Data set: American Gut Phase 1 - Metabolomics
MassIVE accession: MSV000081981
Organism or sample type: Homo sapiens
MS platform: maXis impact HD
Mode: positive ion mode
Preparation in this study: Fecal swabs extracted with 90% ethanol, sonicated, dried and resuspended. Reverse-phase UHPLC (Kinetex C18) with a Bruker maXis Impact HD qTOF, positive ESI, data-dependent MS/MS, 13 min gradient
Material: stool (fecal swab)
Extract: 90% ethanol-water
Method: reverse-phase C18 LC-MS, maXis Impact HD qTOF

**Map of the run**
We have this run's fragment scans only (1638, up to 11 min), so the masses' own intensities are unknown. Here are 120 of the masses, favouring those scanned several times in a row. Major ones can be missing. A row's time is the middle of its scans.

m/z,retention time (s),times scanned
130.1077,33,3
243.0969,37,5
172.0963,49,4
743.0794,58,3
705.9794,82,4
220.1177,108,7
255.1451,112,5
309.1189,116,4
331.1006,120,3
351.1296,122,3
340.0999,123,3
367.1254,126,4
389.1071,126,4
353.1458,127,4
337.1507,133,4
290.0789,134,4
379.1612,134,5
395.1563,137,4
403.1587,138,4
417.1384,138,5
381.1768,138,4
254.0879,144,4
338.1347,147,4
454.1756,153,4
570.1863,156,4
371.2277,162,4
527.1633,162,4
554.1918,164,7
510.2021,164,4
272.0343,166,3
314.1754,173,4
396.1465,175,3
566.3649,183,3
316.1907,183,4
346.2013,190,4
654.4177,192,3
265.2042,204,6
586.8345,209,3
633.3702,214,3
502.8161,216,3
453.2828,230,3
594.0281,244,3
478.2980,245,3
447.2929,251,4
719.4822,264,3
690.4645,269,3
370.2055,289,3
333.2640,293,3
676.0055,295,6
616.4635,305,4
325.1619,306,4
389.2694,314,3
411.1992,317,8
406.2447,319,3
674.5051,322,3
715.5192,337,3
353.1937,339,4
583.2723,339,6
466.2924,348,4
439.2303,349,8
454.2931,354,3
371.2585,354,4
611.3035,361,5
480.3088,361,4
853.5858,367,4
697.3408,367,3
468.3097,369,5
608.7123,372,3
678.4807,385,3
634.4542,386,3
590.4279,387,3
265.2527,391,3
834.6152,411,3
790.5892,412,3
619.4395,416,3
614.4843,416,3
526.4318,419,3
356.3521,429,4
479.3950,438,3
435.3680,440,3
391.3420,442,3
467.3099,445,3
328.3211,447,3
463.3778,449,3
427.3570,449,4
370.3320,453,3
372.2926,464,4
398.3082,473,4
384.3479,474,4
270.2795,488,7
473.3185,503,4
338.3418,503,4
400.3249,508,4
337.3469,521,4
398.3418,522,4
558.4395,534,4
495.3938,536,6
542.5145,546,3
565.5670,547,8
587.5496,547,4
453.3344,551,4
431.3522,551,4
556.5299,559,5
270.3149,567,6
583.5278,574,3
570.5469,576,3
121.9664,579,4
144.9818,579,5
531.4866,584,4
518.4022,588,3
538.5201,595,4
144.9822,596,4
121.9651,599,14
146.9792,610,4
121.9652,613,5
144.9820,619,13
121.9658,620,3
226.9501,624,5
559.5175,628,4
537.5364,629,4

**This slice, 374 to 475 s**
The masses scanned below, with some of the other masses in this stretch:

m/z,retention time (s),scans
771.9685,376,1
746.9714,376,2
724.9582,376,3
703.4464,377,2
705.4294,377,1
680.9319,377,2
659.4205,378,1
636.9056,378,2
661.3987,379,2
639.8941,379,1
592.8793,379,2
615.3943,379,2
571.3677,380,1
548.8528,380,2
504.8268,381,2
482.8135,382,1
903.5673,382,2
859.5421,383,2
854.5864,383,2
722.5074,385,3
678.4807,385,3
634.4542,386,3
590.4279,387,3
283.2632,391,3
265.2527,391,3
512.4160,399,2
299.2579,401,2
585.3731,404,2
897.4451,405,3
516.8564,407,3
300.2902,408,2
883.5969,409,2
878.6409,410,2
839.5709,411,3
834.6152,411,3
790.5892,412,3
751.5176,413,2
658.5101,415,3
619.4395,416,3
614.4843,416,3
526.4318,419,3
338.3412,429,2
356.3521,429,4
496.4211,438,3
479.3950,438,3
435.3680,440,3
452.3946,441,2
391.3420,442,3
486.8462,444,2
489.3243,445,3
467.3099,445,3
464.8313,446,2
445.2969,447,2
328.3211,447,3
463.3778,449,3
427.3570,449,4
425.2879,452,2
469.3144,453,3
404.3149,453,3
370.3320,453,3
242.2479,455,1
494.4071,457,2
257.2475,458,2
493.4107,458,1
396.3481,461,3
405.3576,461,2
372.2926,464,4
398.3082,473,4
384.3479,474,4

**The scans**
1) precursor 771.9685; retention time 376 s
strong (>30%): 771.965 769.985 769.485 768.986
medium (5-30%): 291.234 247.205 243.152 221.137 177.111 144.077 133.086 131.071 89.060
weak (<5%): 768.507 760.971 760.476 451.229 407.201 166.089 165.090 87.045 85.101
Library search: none. No confident formula. By mass alone: 131.071 C6H11O3+, 89.060 C4H9O2+, 85.101 C6H13+. Often a marker: 89.060 (polyethylene glycol unit); isomers are possible.

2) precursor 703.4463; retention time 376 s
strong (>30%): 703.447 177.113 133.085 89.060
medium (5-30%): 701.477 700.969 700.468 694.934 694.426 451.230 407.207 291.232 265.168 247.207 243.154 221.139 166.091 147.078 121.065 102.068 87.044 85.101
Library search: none. No confident formula. By mass alone: 121.065 C8H9O+, 89.060 C4H9O2+, 87.044 C4H7O2+, 85.101 C6H13+. Often a marker: 89.060 (polyethylene glycol unit); isomers are possible.

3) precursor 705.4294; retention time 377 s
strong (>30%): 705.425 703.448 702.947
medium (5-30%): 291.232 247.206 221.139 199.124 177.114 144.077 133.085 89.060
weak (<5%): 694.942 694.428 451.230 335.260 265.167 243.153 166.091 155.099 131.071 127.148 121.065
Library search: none. No confident formula. By mass alone: 131.071 C6H11O3+, 121.065 C8H9O+, 89.060 C4H9O2+. Often a marker: 89.060 (polyethylene glycol unit); isomers are possible.

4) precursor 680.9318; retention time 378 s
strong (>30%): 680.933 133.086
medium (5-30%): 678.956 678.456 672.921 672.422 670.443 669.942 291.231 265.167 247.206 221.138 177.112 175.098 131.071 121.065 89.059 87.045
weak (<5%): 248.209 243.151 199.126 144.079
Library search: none. No confident formula. By mass alone: 131.071 C6H11O3+, 89.059 C4H9O2+, 87.045 C4H7O2+. Often a marker: 89.059 (polyethylene glycol unit); isomers are possible.

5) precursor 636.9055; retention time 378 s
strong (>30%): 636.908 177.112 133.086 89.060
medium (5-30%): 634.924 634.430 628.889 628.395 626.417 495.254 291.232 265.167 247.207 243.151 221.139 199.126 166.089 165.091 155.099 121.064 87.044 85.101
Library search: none. No confident formula. By mass alone: 89.060 C4H9O2+, 87.044 C4H7O2+, 85.101 C6H13+. Often a marker: 89.060 (polyethylene glycol unit); isomers are possible.

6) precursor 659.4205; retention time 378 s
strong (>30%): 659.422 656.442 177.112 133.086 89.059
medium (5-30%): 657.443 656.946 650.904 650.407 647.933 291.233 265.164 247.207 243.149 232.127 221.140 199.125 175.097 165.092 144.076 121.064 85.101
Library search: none. No confident formula. By mass alone: 89.059 C4H9O2+, 85.101 C6H13+. Often a marker: 89.059 (polyethylene glycol unit); isomers are possible.

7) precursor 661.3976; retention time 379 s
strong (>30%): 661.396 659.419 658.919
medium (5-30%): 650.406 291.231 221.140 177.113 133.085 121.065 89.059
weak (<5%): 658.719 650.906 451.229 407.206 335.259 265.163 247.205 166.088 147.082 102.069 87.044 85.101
Best ion formula, uncertain: C30H61O15+.

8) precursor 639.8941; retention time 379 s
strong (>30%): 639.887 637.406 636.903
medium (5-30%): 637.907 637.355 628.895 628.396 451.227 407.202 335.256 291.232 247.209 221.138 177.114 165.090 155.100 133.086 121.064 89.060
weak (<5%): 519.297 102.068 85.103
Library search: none. No confident formula. By mass alone: 89.060 C4H9O2+. Often a marker: 89.060 (polyethylene glycol unit); isomers are possible.

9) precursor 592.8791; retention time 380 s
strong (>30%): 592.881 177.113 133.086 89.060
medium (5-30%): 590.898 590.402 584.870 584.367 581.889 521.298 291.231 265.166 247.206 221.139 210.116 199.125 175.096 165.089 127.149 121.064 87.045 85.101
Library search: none. No confident formula. By mass alone: 127.149 C9H19+, 89.060 C4H9O2+, 87.045 C4H7O2+, 85.101 C6H13+. Often a marker: 89.060 (polyethylene glycol unit); isomers are possible.

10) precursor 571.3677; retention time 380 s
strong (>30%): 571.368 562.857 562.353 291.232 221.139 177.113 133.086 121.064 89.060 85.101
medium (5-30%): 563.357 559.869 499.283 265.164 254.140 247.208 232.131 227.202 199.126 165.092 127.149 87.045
Composition C27H55O12+; not identified further. This scan alone may not settle the call.
Fragment ions: 85.101 = C6H13+; 89.060 = C4H9O2+; 121.064 = C8H9O+; 127.149 = C9H19+; 221.139 = C10H21O5+; 227.202 = C14H27O2+; 265.164 = C12H25O6+; 291.232 = C19H31O2+; 571.368 = C27H55O12+ (precursor)

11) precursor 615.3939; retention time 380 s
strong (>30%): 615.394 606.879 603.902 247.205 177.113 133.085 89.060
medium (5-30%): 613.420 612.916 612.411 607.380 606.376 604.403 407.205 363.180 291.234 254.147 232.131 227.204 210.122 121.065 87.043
Best ion formula, uncertain: C29H59O13+. This scan alone may not settle the call.

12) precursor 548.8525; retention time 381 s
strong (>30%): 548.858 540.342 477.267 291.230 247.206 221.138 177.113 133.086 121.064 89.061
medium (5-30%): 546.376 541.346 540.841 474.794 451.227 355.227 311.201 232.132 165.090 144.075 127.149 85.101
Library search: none. No confident formula. By mass alone: 127.149 C9H19+, 85.101 C6H13+.

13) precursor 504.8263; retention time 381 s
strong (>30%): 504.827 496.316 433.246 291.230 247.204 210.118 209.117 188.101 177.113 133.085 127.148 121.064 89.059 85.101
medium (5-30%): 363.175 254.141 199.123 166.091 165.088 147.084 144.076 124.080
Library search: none. No confident formula. By mass alone: 127.148 C9H19+, 89.059 C4H9O2+, 85.101 C6H13+. Often a marker: 89.059 (polyethylene glycol unit); isomers are possible.

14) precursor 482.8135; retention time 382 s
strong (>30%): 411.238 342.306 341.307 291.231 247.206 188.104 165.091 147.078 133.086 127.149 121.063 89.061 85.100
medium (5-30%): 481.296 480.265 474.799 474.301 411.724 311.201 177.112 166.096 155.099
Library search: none. No confident formula. By mass alone: 127.149 C9H19+, 85.100 C6H13+.

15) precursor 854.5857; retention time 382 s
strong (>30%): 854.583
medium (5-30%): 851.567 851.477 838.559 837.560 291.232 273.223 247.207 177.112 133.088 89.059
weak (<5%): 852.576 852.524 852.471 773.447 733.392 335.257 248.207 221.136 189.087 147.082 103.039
Best ion formula, uncertain: C43H84NO15+. Class: Phenol ethers.
Fragment ions: 89.059 = C4H9O2+; 103.039 = C4H7O3+; 291.232 = C19H31O2+; 335.257 = C21H35O3+; 837.560 = C43H81O15+ (loss of NH3); 854.583 = C43H84NO15+ (precursor)

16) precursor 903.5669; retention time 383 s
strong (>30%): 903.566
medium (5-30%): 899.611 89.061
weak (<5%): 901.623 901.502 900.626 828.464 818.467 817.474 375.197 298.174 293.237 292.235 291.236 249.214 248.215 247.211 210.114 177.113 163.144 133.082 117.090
Best ion formula, uncertain: C45H84NaO16+. Another ion of the same compound would help confirm this.

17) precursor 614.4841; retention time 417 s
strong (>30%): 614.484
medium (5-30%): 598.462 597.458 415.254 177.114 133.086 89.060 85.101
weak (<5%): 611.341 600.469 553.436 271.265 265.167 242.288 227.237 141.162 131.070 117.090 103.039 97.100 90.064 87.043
Composition C31H68NO10+; not identified further. Class: Organooxygen compounds.
Fragment ions: 85.101 = C6H13+; 87.043 = C4H7O2+; 89.060 = C4H9O2+; 97.100 = C7H13+; 103.039 = C4H7O3+; 117.090 = C6H13O2+; 131.070 = C6H11O3+; 227.237 = C15H31O+; 265.167 = C15H23NO3+•; 415.254 = C18H39O10+; 597.458 = C31H65O10+ (loss of NH3); 614.484 = C31H68NO10+ (precursor)

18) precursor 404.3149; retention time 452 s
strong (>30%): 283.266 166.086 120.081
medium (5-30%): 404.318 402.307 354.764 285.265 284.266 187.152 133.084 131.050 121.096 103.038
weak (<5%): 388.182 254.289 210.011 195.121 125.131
Tentatively Phe-C16:0, CCCCCCCCCCCCCCCC(=O)NC(Cc1ccccc1)C(=O)O or a related isomer (C25H41NO3, [M+H]+). Class: Carboxylic acids and derivatives.
Fragment ions: 120.081 = C8H10N+; 125.131 = C9H17+; 166.086 = C9H12NO2+; 404.318 = C25H42NO3+ (precursor)

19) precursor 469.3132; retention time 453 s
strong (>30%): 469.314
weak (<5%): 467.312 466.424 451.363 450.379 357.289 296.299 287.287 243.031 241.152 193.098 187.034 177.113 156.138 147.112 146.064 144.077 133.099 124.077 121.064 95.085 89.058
Composition C24H46NaO7+; not identified further. Another ion of the same compound would help confirm this.

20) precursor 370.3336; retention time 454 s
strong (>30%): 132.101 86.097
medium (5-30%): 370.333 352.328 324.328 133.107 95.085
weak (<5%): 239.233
Composition C22H44NO3+; not identified further. This scan alone may not settle the call.
Fragment ions: 86.097 = C5H12N+; 95.085 = C7H11+; 132.101 = C6H14NO2+; 370.333 = C22H44NO3+ (precursor)

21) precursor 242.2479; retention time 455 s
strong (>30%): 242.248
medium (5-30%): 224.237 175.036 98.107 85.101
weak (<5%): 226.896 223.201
Composition C15H32NO+; not identified further.

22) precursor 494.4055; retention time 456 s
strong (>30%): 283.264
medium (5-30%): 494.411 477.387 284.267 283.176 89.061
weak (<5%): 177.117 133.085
Composition C26H56NO7+; not identified further. Much of the strong signal is not assigned to this ion.

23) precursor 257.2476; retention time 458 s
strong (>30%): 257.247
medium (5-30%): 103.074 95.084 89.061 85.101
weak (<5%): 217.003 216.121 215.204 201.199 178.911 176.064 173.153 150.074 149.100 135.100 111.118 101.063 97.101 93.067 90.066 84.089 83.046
Likely formula C16H32O2 ([M+H]+, ion C16H33O2+).

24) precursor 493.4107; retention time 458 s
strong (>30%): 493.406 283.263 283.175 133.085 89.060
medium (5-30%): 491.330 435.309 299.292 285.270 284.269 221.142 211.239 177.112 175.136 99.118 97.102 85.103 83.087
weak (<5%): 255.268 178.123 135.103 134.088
Likely formula C27H56O7 ([M+H]+, ion C27H57O7+). Class: Organooxygen compounds. This scan alone may not settle the call.
Candidates for C27H56O7 [M+H]+, with the chance of each: CCCCCCCCCCCCCCCOCCOCCOCCOCCOCCOCCO: 0.41; CC(C)CCCC(C)CCCC(C)CCOCCOCCOCCOCCOCCOCCO: 0.03; other: 0.56
Fragment ions: 97.102 = C7H13+; 99.118 = C7H15+; 255.268 = C17H35O+; 283.175 = C12H27O7+; 493.406 = C27H57O7+ (precursor)

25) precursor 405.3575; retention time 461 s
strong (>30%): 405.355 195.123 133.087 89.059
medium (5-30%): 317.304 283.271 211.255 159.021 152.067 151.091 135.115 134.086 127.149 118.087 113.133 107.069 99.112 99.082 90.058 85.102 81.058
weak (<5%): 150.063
Likely formula C23H48O5 ([M+H]+, ion C23H49O5+). This scan alone may not settle the call.
Fragment ions: 85.102 = C6H13+; 113.133 = C8H17+; 195.123 = C8H19O5+; 317.304 = C19H41O3+ (loss of C4H8O2); 405.355 = C23H49O5+ (precursor)

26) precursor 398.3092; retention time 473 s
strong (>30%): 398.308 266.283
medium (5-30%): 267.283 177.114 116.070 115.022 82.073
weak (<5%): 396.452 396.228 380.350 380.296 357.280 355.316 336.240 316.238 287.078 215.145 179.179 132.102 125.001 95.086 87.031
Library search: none. Ranked ion formulas (unconfirmed): C23H44NO2S+, score 0.19. By mass alone: 132.102 C6H14NO2+, 116.070 C5H10NO2+, 95.086 C7H11+.

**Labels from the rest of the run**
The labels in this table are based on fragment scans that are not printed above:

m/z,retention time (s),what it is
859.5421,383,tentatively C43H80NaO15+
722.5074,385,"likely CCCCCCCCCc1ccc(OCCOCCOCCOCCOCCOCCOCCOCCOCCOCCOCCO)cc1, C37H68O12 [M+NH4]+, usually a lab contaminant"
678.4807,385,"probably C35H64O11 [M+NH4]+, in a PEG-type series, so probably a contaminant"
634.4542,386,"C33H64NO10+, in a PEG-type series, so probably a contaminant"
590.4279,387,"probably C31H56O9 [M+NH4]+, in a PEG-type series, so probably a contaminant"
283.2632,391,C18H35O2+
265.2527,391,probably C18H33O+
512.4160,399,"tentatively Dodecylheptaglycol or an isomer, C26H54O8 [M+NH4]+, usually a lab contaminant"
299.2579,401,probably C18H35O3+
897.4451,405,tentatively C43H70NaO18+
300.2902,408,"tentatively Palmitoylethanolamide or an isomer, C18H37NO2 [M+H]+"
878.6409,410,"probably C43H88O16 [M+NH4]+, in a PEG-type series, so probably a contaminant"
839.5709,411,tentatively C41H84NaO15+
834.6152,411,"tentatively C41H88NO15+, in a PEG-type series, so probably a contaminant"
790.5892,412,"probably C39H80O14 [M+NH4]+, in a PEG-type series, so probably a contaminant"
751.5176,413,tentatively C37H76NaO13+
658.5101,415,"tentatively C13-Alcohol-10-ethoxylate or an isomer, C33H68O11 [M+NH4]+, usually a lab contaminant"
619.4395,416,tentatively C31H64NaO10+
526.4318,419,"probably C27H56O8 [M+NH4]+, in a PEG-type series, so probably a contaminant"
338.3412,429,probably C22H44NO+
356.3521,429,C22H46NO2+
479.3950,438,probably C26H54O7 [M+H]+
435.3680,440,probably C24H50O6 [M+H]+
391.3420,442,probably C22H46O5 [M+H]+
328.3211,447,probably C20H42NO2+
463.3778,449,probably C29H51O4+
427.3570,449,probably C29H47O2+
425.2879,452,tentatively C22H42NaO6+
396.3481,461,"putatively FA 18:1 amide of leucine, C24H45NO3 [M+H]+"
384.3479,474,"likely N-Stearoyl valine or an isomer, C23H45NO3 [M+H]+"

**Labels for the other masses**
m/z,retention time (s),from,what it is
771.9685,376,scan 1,unknown
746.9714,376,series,"probably an ethoxylated polymer, in a series with steps of C2H4O"
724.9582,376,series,"probably an ethoxylated polymer, in a series with steps of C2H4O"
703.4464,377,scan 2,unknown
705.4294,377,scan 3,unknown
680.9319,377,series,"probably an ethoxylated polymer, in a series with steps of C2H4O"
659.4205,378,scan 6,unknown
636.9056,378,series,"probably an ethoxylated polymer, in a series with steps of C2H4O"
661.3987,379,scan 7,tentatively C30H61O15+
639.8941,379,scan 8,unknown
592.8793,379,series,"probably an ethoxylated polymer, in a series with steps of C2H4O"
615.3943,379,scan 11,tentatively C29H59O13+
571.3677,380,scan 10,probably C27H55O12+
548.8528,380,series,"probably an ethoxylated polymer, in a series with steps of C2H4O"
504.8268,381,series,"probably an ethoxylated polymer, in a series with steps of C2H4O"
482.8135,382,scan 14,unknown
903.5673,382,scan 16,tentatively C45H84NaO16+
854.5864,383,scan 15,"tentatively C43H84NO15+, in a PEG-type series, so probably a contaminant"
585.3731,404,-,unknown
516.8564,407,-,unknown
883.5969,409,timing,"probably [M+Na]+ of the molecule that gives 878.6409 (C43H88O16), in a PEG-type series, so probably a contaminant"
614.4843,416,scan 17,"C31H68NO10+, in a PEG-type series, so probably a contaminant"
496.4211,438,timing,probably [M+NH4]+ of the molecule that gives 479.3950 (C26H54O7)
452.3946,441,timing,probably [M+NH4]+ of the molecule that gives 435.3680 (C24H50O6)
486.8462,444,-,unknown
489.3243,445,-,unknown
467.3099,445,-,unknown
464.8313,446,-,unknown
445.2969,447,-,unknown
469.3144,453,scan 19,probably C24H46NaO7+
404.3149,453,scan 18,"tentatively Phe-C16:0 or an isomer, C25H41NO3 [M+H]+"
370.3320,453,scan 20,probably C22H44NO3+
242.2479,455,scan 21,probably C15H32NO+
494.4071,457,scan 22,probably C26H56NO7+ (the spectrum may be mixed)
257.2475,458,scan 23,probably C16H32O2 [M+H]+
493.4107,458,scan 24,probably C27H56O7 [M+H]+
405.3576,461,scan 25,probably C23H48O5 [M+H]+
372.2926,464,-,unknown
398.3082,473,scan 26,unknown

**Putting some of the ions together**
- At 410 s, 2 masses probably come from one molecule, C43H88O16, in a PEG-type series, so probably a contaminant: 878.6409 [M+NH4]+ and 883.5969 [M+Na]+.
- At 438 s, 2 masses probably come from one molecule, C26H54O7: 479.3950 [M+H]+ and 496.4211 [M+NH4]+.
- At 440 s, 2 masses probably come from one molecule, C24H50O6: 435.3680 [M+H]+ and 452.3946 [M+NH4]+.